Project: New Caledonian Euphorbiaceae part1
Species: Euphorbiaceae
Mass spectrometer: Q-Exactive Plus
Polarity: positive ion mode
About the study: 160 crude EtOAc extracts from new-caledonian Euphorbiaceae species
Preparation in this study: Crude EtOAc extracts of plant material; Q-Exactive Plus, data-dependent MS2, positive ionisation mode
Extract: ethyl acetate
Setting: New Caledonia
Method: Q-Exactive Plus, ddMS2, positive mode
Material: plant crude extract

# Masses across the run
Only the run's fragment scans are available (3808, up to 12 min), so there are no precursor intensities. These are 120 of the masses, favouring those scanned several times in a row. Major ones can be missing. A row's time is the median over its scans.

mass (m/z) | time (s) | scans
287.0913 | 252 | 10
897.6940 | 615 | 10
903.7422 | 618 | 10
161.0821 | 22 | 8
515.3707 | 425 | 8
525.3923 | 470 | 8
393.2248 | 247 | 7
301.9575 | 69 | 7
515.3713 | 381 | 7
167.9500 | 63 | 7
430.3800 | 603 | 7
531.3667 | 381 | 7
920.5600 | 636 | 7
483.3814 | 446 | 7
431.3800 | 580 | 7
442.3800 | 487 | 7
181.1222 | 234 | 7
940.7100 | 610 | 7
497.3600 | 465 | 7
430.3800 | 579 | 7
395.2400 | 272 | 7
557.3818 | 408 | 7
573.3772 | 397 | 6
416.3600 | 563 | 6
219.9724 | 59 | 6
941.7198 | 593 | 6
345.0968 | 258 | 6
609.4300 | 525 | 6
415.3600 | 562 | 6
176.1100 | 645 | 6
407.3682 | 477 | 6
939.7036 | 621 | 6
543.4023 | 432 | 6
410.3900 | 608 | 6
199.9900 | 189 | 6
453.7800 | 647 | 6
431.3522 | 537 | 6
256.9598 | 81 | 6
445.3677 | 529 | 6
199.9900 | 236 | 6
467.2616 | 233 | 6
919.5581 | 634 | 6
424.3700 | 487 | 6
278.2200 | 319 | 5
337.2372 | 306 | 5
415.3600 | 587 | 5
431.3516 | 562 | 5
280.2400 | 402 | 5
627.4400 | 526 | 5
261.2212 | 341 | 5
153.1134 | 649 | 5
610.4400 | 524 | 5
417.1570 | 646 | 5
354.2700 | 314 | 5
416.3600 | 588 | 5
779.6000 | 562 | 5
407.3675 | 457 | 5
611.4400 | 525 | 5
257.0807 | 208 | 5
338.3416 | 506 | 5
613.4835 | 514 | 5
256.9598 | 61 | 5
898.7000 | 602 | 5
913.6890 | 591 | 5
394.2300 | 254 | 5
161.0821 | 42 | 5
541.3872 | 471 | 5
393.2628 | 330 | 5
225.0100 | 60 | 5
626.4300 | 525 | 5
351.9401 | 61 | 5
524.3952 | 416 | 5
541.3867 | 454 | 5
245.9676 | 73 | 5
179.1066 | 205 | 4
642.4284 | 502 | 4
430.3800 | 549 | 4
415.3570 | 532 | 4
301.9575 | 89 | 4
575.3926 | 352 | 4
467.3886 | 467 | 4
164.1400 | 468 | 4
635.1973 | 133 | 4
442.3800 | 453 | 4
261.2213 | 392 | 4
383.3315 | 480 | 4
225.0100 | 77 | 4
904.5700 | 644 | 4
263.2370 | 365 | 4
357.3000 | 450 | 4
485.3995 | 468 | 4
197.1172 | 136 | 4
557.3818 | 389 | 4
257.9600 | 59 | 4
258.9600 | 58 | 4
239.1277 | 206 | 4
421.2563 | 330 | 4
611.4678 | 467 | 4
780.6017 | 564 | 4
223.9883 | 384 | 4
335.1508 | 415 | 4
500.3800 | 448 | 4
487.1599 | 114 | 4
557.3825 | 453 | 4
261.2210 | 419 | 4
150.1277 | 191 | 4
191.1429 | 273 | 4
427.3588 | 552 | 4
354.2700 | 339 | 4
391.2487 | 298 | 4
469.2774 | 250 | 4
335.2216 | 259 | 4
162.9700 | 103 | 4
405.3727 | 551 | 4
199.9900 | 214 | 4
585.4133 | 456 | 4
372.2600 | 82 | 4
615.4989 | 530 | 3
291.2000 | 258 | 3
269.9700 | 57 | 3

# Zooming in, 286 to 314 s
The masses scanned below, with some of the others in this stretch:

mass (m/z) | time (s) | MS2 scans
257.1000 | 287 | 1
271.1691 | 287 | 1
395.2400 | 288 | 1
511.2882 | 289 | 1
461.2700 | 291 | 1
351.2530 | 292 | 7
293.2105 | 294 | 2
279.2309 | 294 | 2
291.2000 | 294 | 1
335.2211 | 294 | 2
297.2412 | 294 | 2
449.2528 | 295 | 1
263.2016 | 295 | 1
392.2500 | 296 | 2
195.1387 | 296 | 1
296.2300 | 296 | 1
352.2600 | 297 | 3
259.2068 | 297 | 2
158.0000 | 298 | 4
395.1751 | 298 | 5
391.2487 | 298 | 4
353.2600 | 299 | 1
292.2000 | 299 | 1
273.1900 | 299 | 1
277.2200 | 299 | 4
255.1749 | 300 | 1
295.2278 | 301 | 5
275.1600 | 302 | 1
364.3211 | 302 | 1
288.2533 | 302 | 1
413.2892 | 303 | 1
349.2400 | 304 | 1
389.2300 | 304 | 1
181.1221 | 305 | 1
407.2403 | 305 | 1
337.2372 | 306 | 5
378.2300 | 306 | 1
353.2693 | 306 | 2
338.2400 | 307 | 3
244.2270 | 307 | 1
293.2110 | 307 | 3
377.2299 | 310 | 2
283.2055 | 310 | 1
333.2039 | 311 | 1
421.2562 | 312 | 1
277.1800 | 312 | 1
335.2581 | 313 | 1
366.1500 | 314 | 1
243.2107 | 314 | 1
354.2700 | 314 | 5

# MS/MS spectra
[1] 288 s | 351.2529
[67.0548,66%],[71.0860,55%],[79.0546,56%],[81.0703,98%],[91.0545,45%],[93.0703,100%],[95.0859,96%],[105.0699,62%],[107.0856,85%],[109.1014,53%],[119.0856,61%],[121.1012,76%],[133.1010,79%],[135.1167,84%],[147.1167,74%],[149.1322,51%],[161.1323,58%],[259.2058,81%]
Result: [M+H]+ of C21H34O4. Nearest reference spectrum 10-Gingerol, CCCCCCCCCC(O)CC(=O)CCc1ccc(O)c(OC)c1; the fit is partial, so an isomer is as likely. The spectrum does not place double bonds or branches.
Peak assignments: m/z 149.1322 C11H17+ | m/z 147.1167 C11H15+ | m/z 119.0856 C9H11+ | m/z 109.1014 C8H13+ | m/z 107.0856 C8H11+ | m/z 105.0699 C8H9+ | m/z 95.0859 C7H11+ | m/z 93.0703 C7H9+ | m/z 91.0545 C7H7+ | m/z 81.0703 C6H9+ | m/z 79.0546 C6H7+ | m/z 71.0860 C5H11+ | m/z 67.0548 C5H7+

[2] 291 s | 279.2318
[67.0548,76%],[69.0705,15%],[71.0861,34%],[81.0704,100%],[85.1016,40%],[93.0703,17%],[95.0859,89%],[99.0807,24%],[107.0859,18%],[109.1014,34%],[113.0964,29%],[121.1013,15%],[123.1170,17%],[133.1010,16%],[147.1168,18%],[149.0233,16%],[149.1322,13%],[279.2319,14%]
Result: Lipid FA 18:2;O (C18H32O3, [M+H-H2O]+), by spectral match.
Peak assignments: m/z 279.2319 C18H31O2+ (precursor) | m/z 149.1322 C11H17+ | m/z 147.1168 C11H15+ | m/z 123.1170 C9H15+ | m/z 113.0964 C7H13O+ | m/z 109.1014 C8H13+ | m/z 107.0859 C8H11+ | m/z 99.0807 C6H11O+ | m/z 95.0859 C7H11+ | m/z 93.0703 C7H9+ | m/z 85.1016 C6H13+ | m/z 81.0704 C6H9+ | m/z 71.0861 C5H11+ | m/z 69.0705 C5H9+ | m/z 67.0548 C5H7+

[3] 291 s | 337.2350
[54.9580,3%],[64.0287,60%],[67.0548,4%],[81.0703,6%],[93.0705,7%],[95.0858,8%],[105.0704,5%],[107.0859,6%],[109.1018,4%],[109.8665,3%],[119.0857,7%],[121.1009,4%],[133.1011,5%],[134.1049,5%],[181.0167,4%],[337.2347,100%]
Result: Fragments with one fitting formula: 119.0857 C9H11+, 109.1018 C8H13+, 107.0859 C8H11+, 105.0704 C8H9+, 95.0858 C7H11+, 93.0705 C7H9+, 81.0703 C6H9+, 67.0548 C5H7+. No confident formula. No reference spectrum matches.

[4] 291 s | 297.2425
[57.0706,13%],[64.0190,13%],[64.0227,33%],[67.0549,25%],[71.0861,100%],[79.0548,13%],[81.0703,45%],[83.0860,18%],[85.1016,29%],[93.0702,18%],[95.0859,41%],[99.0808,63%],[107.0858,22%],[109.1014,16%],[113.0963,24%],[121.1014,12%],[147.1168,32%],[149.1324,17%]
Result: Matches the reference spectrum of FA 18:1;O2: C18H34O4, ion [M+H-H2O]+. Class: fatty acid.
Peak assignments: m/z 149.1324 C11H17+ | m/z 147.1168 C11H15+ | m/z 113.0963 C7H13O+ | m/z 109.1014 C8H13+ | m/z 107.0858 C8H11+ | m/z 99.0808 C6H11O+ | m/z 95.0859 C7H11+ | m/z 93.0702 C7H9+ | m/z 85.1016 C6H13+ | m/z 83.0860 C6H11+ | m/z 81.0703 C6H9+ | m/z 79.0548 C6H7+ | m/z 71.0861 C5H11+ | m/z 67.0549 C5H7+ | m/z 57.0706 C4H9+

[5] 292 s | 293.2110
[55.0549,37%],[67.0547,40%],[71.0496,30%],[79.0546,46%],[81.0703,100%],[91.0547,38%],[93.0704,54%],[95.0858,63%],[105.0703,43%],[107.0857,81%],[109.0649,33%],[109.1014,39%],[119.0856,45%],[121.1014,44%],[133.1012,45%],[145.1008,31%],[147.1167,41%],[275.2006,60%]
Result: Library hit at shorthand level: FA 18:3;O2 | C18H30O4 | [M+H-H2O]+.
Peak assignments: m/z 275.2006 C18H27O2+ (loss of H2O) | m/z 147.1167 C11H15+ | m/z 145.1008 C11H13+ | m/z 119.0856 C9H11+ | m/z 109.1014 C8H13+ | m/z 109.0649 C7H9O+ | m/z 107.0857 C8H11+ | m/z 105.0703 C8H9+ | m/z 95.0858 C7H11+ | m/z 93.0704 C7H9+ | m/z 91.0547 C7H7+ | m/z 81.0703 C6H9+ | m/z 79.0546 C6H7+ | m/z 71.0496 C4H7O+ | m/z 67.0547 C5H7+ | m/z 55.0549 C4H7+

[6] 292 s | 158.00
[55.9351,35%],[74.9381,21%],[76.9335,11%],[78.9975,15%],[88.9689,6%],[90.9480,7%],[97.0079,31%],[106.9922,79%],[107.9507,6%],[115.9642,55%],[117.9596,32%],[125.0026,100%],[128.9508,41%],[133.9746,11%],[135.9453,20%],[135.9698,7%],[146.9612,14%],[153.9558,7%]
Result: Reads as inorganic or metal-containing ion. Estimated probability 0.80.

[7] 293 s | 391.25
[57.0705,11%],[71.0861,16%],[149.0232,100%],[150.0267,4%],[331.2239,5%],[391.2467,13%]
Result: Fragments with one fitting formula: 71.0861 C5H11+, 57.0705 C4H9+. No confident formula. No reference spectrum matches.

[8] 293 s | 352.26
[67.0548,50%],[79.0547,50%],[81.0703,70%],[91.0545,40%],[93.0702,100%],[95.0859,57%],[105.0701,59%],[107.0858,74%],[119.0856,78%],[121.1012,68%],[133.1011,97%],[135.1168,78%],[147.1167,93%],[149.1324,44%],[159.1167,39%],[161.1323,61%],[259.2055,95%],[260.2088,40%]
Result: Fragments with one fitting formula: 161.1323 C12H17+, 159.1167 C12H15+, 149.1324 C11H17+, 147.1167 C11H15+, 119.0856 C9H11+, 107.0858 C8H11+, 105.0701 C8H9+, 95.0859 C7H11+, 93.0702 C7H9+, 91.0545 C7H7+, 81.0703 C6H9+, 79.0547 C6H7+, 67.0548 C5H7+. No confident formula. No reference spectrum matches.

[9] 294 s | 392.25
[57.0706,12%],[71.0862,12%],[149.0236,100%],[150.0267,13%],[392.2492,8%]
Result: Tentative composition C23H35O5+. The selected precursor is its M+1 isotope peak. Estimated probability 0.88.

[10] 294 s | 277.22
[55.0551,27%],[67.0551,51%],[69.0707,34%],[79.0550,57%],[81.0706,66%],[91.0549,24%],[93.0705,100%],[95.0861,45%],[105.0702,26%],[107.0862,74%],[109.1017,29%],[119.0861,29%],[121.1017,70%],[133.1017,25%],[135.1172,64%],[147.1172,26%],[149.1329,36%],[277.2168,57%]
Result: No confident formula. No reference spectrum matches.

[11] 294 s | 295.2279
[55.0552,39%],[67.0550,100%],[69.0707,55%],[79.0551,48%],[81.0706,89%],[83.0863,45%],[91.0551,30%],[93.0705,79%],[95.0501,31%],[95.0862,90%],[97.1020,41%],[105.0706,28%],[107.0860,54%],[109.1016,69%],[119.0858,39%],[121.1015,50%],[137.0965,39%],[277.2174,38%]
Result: Lipid FA 18:3;O (C18H30O3, [M+H]+), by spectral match. Compound class: fatty acid.
Peak assignments: m/z 277.2174 C18H29O2+ (loss of H2O) | m/z 137.0965 C9H13O+ | m/z 119.0858 C9H11+ | m/z 109.1016 C8H13+ | m/z 107.0860 C8H11+ | m/z 105.0706 C8H9+ | m/z 97.1020 C7H13+ | m/z 95.0862 C7H11+ | m/z 95.0501 C6H7O+ | m/z 93.0705 C7H9+ | m/z 91.0551 C7H7+ | m/z 83.0863 C6H11+ | m/z 81.0706 C6H9+ | m/z 79.0551 C6H7+ | m/z 69.0707 C5H9+ | m/z 67.0550 C5H7+ | m/z 55.0552 C4H7+

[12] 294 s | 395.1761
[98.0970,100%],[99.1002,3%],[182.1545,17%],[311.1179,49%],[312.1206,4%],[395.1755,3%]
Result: Fragments with one fitting formula: 98.0970 C6H12N+. No confident formula. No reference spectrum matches.

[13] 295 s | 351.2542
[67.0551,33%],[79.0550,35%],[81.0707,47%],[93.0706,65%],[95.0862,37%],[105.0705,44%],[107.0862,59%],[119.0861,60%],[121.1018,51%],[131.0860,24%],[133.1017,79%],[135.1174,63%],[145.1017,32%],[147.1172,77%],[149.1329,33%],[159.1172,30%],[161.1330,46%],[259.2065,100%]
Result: Fragments with one fitting formula: 161.1330 C12H17+, 159.1172 C12H15+, 149.1329 C11H17+, 147.1172 C11H15+, 145.1017 C11H13+, 131.0860 C10H11+, 119.0861 C9H11+, 107.0862 C8H11+, 105.0705 C8H9+, 95.0862 C7H11+, 93.0706 C7H9+, 79.0550 C6H7+. No confident formula. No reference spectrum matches.

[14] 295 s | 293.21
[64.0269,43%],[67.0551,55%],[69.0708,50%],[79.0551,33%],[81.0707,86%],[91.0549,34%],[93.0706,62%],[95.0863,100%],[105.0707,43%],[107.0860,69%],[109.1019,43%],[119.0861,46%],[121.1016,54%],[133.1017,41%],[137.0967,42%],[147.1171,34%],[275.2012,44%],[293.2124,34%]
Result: Lipid FA 18:3;O2 (C18H30O4, [M+H-H2O]+), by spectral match.
Peak assignments: m/z 293.2124 C18H29O3+ (precursor) | m/z 275.2012 C18H27O2+ (loss of H2O) | m/z 147.1171 C11H15+ | m/z 137.0967 C9H13O+ | m/z 119.0861 C9H11+ | m/z 109.1019 C8H13+ | m/z 107.0860 C8H11+ | m/z 105.0707 C8H9+ | m/z 95.0863 C7H11+ | m/z 93.0706 C7H9+ | m/z 91.0549 C7H7+ | m/z 81.0707 C6H9+ | m/z 79.0551 C6H7+ | m/z 69.0708 C5H9+ | m/z 67.0551 C5H7+

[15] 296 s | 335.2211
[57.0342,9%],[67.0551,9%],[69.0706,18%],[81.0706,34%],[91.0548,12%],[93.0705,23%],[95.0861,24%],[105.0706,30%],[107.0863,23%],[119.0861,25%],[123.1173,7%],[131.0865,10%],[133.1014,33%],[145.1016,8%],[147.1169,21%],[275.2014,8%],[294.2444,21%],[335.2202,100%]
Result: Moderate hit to 1,10a-dihydroxy-4,4,7,11b-tetramethyl-1,2,3,4a,5,6,6a,7,11,11a-decahydronaphtho[2,1-f][1]benzofuran-9-one, O=C1C=C2C(C)C3CCC4C(C)(C)CCC(O)C4(C)C3CC2(O)O1; C20H30O4 as [M+H]+. The formula is firmer than the structure.
Peak assignments: m/z 335.2202 C20H31O4+ (precursor) | m/z 145.1016 C11H13+ | m/z 131.0865 C10H11+ | m/z 123.1173 C9H15+ | m/z 119.0861 C9H11+ | m/z 107.0863 C8H11+ | m/z 105.0706 C8H9+ | m/z 95.0861 C7H11+ | m/z 93.0705 C7H9+ | m/z 91.0548 C7H7+ | m/z 81.0706 C6H9+ | m/z 69.0706 C5H9+ | m/z 67.0551 C5H7+

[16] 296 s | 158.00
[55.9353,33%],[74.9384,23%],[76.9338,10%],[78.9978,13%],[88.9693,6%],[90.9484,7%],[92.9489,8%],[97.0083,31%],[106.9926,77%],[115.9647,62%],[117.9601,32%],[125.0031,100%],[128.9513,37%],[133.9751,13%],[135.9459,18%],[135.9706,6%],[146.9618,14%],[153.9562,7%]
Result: Reads as inorganic or metal-containing ion. Estimated probability 0.80.

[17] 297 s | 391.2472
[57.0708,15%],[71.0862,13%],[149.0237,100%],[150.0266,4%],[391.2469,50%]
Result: Fragments with one fitting formula: 71.0862 C5H11+. No confident formula. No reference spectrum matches.

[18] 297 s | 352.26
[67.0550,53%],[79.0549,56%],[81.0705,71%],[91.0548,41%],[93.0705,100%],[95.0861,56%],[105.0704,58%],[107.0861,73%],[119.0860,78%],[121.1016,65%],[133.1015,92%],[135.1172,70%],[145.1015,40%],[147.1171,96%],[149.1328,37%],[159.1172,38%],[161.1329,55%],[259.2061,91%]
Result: Fragments with one fitting formula: 161.1329 C12H17+, 159.1172 C12H15+, 149.1328 C11H17+, 147.1171 C11H15+, 145.1015 C11H13+, 119.0860 C9H11+, 107.0861 C8H11+, 105.0704 C8H9+, 95.0861 C7H11+, 93.0705 C7H9+, 91.0548 C7H7+, 81.0705 C6H9+, 79.0549 C6H7+. No confident formula. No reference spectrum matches.

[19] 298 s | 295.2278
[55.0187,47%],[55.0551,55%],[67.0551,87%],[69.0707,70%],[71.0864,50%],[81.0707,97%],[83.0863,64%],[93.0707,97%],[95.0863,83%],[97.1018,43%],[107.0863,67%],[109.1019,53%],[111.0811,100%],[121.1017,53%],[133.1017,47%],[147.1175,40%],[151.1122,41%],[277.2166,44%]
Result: Ion C18H31O3+; neutral C18H30O3, RDBE 4; structure open.
Peak assignments: m/z 277.2166 C18H29O2+ (loss of H2O) | m/z 151.1122 C10H15O+ | m/z 147.1175 C11H15+ | m/z 111.0811 C7H11O+ | m/z 109.1019 C8H13+ | m/z 107.0863 C8H11+ | m/z 97.1018 C7H13+ | m/z 95.0863 C7H11+ | m/z 93.0707 C7H9+ | m/z 83.0863 C6H11+ | m/z 81.0707 C6H9+ | m/z 71.0864 C5H11+ | m/z 69.0707 C5H9+ | m/z 67.0551 C5H7+ | m/z 55.0551 C4H7+ | m/z 55.0187 C3H3O+

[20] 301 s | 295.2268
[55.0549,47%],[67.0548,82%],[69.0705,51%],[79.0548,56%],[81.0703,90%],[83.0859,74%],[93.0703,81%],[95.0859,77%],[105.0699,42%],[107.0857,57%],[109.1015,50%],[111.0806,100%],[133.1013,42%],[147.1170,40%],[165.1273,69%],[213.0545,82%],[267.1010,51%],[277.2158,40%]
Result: Formula C18H30O3 ([M+H]+), rings plus double bonds: 4. No structure assigned.
Peak assignments: m/z 277.2158 C18H29O2+ (loss of H2O) | m/z 165.1273 C11H17O+ | m/z 147.1170 C11H15+ | m/z 111.0806 C7H11O+ | m/z 109.1015 C8H13+ | m/z 107.0857 C8H11+ | m/z 105.0699 C8H9+ | m/z 95.0859 C7H11+ | m/z 93.0703 C7H9+ | m/z 83.0859 C6H11+ | m/z 81.0703 C6H9+ | m/z 79.0548 C6H7+ | m/z 69.0705 C5H9+ | m/z 67.0548 C5H7+ | m/z 55.0549 C4H7+

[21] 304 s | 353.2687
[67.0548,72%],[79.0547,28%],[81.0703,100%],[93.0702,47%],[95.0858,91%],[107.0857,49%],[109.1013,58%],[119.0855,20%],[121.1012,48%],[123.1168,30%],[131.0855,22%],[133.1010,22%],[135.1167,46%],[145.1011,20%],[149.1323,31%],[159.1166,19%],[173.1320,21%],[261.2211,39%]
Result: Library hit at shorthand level: MG 18:3 | C21H36O4 | [M+H]+.
Peak assignments: m/z 261.2211 C18H29O+ (loss of C3H8O3) | m/z 173.1320 C13H17+ | m/z 159.1166 C12H15+ | m/z 149.1323 C11H17+ | m/z 145.1011 C11H13+ | m/z 131.0855 C10H11+ | m/z 123.1168 C9H15+ | m/z 119.0855 C9H11+ | m/z 109.1013 C8H13+ | m/z 107.0857 C8H11+ | m/z 95.0858 C7H11+ | m/z 93.0702 C7H9+ | m/z 81.0703 C6H9+ | m/z 79.0547 C6H7+ | m/z 67.0548 C5H7+

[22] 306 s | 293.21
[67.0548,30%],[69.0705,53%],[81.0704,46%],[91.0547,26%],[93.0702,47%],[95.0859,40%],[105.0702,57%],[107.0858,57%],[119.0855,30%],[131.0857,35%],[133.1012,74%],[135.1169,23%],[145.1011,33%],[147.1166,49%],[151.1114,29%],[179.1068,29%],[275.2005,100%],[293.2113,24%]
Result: C18H32O5, seen as [M+H-2H2O]+: FA 18:2;O3. Class: fatty acid.
Peak assignments: m/z 293.2113 C18H29O3+ (precursor) | m/z 275.2005 C18H27O2+ (loss of H2O) | m/z 151.1114 C10H15O+ | m/z 147.1166 C11H15+ | m/z 145.1011 C11H13+ | m/z 131.0857 C10H11+ | m/z 119.0855 C9H11+ | m/z 107.0858 C8H11+ | m/z 105.0702 C8H9+ | m/z 95.0859 C7H11+ | m/z 93.0702 C7H9+ | m/z 91.0547 C7H7+ | m/z 81.0704 C6H9+ | m/z 69.0705 C5H9+ | m/z 67.0548 C5H7+

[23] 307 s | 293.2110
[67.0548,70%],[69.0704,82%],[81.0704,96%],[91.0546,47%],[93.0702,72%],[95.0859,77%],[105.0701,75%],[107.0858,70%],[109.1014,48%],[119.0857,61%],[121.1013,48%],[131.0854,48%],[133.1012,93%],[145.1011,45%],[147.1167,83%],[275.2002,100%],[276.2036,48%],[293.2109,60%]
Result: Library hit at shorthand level: FA 18:2;O3 | C18H32O5 | [M+H-2H2O]+. Belongs to fatty acid.
Peak assignments: m/z 293.2109 C18H29O3+ (precursor) | m/z 275.2002 C18H27O2+ (loss of H2O) | m/z 147.1167 C11H15+ | m/z 145.1011 C11H13+ | m/z 131.0854 C10H11+ | m/z 119.0857 C9H11+ | m/z 109.1014 C8H13+ | m/z 107.0858 C8H11+ | m/z 105.0701 C8H9+ | m/z 95.0859 C7H11+ | m/z 93.0702 C7H9+ | m/z 91.0546 C7H7+ | m/z 81.0704 C6H9+ | m/z 69.0704 C5H9+ | m/z 67.0548 C5H7+

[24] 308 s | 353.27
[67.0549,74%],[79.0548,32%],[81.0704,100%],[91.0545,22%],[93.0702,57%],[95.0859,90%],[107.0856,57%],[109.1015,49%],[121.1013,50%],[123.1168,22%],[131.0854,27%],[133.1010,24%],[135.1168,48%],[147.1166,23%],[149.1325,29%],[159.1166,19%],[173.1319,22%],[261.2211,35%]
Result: MG 18:3, C21H36O4, [M+H]+ (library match). The chain is known only by its carbons and double bonds.
Peak assignments: m/z 261.2211 C18H29O+ (loss of C3H8O3) | m/z 173.1319 C13H17+ | m/z 159.1166 C12H15+ | m/z 149.1325 C11H17+ | m/z 147.1166 C11H15+ | m/z 131.0854 C10H11+ | m/z 123.1168 C9H15+ | m/z 109.1015 C8H13+ | m/z 107.0856 C8H11+ | m/z 95.0859 C7H11+ | m/z 93.0702 C7H9+ | m/z 91.0545 C7H7+ | m/z 81.0704 C6H9+ | m/z 79.0548 C6H7+ | m/z 67.0549 C5H7+

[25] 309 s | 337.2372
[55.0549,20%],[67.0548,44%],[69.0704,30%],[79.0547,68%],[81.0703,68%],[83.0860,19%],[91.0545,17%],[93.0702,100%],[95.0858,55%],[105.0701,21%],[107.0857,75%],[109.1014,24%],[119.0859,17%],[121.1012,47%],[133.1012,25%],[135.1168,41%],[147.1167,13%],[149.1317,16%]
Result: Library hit: Prostaglandin H1; C20H34O5; [M+H-H2O]+; CCCCCC(O)C=CC1C2CC(OO2)C1CCCCCCC(=O)O. Isomers are not excluded. Compound class: Lipids and lipid-like molecules > Fatty Acyls.
Peak assignments: m/z 149.1317 C11H17+ | m/z 147.1167 C11H15+ | m/z 119.0859 C9H11+ | m/z 109.1014 C8H13+ | m/z 107.0857 C8H11+ | m/z 105.0701 C8H9+ | m/z 95.0858 C7H11+ | m/z 93.0702 C7H9+ | m/z 91.0545 C7H7+ | m/z 83.0860 C6H11+ | m/z 81.0703 C6H9+ | m/z 79.0547 C6H7+ | m/z 69.0704 C5H9+ | m/z 67.0548 C5H7+ | m/z 55.0549 C4H7+

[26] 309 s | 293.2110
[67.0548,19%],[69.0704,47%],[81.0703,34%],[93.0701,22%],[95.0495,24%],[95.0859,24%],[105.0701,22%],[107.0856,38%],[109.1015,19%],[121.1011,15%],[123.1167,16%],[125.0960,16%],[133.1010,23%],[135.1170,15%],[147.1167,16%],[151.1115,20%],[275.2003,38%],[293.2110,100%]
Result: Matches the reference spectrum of FA 18:2;O3: C18H32O5, ion [M+H-2H2O]+. The places of the oxygens and of any double bond are not determined. Belongs to fatty acid.
Peak assignments: m/z 293.2110 C18H29O3+ (precursor) | m/z 275.2003 C18H27O2+ (loss of H2O) | m/z 151.1115 C10H15O+ | m/z 147.1167 C11H15+ | m/z 125.0960 C8H13O+ | m/z 123.1167 C9H15+ | m/z 109.1015 C8H13+ | m/z 107.0856 C8H11+ | m/z 105.0701 C8H9+ | m/z 95.0859 C7H11+ | m/z 95.0495 C6H7O+ | m/z 93.0701 C7H9+ | m/z 81.0703 C6H9+ | m/z 69.0704 C5H9+ | m/z 67.0548 C5H7+

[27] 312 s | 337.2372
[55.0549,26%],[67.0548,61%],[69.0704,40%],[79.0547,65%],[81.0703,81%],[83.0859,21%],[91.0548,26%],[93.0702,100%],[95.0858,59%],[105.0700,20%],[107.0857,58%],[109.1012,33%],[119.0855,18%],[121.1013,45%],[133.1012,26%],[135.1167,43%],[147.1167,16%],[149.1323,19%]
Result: [M+H-H2O]+ of Prostaglandin H1 (C20H34O5); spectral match. CCCCCC(O)C=CC1C2CC(OO2)C1CCCCCCC(=O)O. Compound class: Lipids and lipid-like molecules / Fatty Acyls.
Peak assignments: m/z 149.1323 C11H17+ | m/z 147.1167 C11H15+ | m/z 119.0855 C9H11+ | m/z 109.1012 C8H13+ | m/z 107.0857 C8H11+ | m/z 105.0700 C8H9+ | m/z 95.0858 C7H11+ | m/z 93.0702 C7H9+ | m/z 91.0548 C7H7+ | m/z 83.0859 C6H11+ | m/z 81.0703 C6H9+ | m/z 79.0547 C6H7+ | m/z 69.0704 C5H9+ | m/z 67.0548 C5H7+ | m/z 55.0549 C4H7+

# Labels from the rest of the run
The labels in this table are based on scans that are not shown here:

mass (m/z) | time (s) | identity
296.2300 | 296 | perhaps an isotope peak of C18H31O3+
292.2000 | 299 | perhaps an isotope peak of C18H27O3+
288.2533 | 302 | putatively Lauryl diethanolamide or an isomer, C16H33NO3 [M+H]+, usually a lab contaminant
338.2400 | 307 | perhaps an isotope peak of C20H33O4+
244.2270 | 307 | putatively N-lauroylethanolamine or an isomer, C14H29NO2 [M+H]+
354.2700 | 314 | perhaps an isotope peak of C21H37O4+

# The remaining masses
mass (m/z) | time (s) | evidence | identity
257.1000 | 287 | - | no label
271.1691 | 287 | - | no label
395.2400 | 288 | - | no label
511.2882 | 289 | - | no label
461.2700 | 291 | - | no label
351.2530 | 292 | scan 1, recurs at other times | tentatively 10-Gingerol or an isomer, C21H34O4 [M+H]+ (perhaps background, or a peak's tail)
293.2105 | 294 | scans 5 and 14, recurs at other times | putatively FA 18:3;O2, C18H30O4 [M+H-H2O]+ (perhaps background, or a peak's tail)
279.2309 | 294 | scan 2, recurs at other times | putatively FA 18:2;O, C18H32O3 [M+H-H2O]+ (perhaps background, or a peak's tail)
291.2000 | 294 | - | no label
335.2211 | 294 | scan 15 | tentatively 1,10a-dihydroxy-4,4,7,11b-tetramethyl-1,2,3,4a,5,6,6a,7,11,11a-decahydronaphtho[2,1-f][1]benzofuran-9-one or an isomer, C20H30O4 [M+H]+
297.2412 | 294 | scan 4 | putatively FA 18:1;O2, C18H34O4 [M+H-H2O]+
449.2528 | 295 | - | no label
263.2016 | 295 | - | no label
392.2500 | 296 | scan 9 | perhaps an isotope peak of C23H35O5+
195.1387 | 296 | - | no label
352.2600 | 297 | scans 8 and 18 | no label
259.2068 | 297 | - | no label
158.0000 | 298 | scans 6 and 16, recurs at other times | probably an inorganic or metal-containing ion (perhaps background, or a peak's tail)
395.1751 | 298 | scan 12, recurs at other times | no label (perhaps background, or a peak's tail)
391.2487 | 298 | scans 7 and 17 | no label
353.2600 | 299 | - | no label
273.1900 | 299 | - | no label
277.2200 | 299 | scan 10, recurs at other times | no label (perhaps background, or a peak's tail)
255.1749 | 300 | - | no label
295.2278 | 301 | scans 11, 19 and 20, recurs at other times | putatively FA 18:3;O, C18H30O3 [M+H]+ (perhaps background, or a peak's tail)
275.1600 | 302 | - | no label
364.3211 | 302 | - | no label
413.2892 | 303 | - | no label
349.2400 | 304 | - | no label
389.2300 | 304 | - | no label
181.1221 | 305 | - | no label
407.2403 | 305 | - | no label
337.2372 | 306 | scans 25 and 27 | putatively Prostaglandin H1, C20H34O5 [M+H-H2O]+
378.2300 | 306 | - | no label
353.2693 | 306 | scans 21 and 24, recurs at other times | putatively MG 18:3, C21H36O4 [M+H]+ (perhaps background, or a peak's tail)
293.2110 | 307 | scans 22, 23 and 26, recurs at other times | putatively FA 18:2;O3, C18H32O5 [M+H-2H2O]+ (perhaps background, or a peak's tail)
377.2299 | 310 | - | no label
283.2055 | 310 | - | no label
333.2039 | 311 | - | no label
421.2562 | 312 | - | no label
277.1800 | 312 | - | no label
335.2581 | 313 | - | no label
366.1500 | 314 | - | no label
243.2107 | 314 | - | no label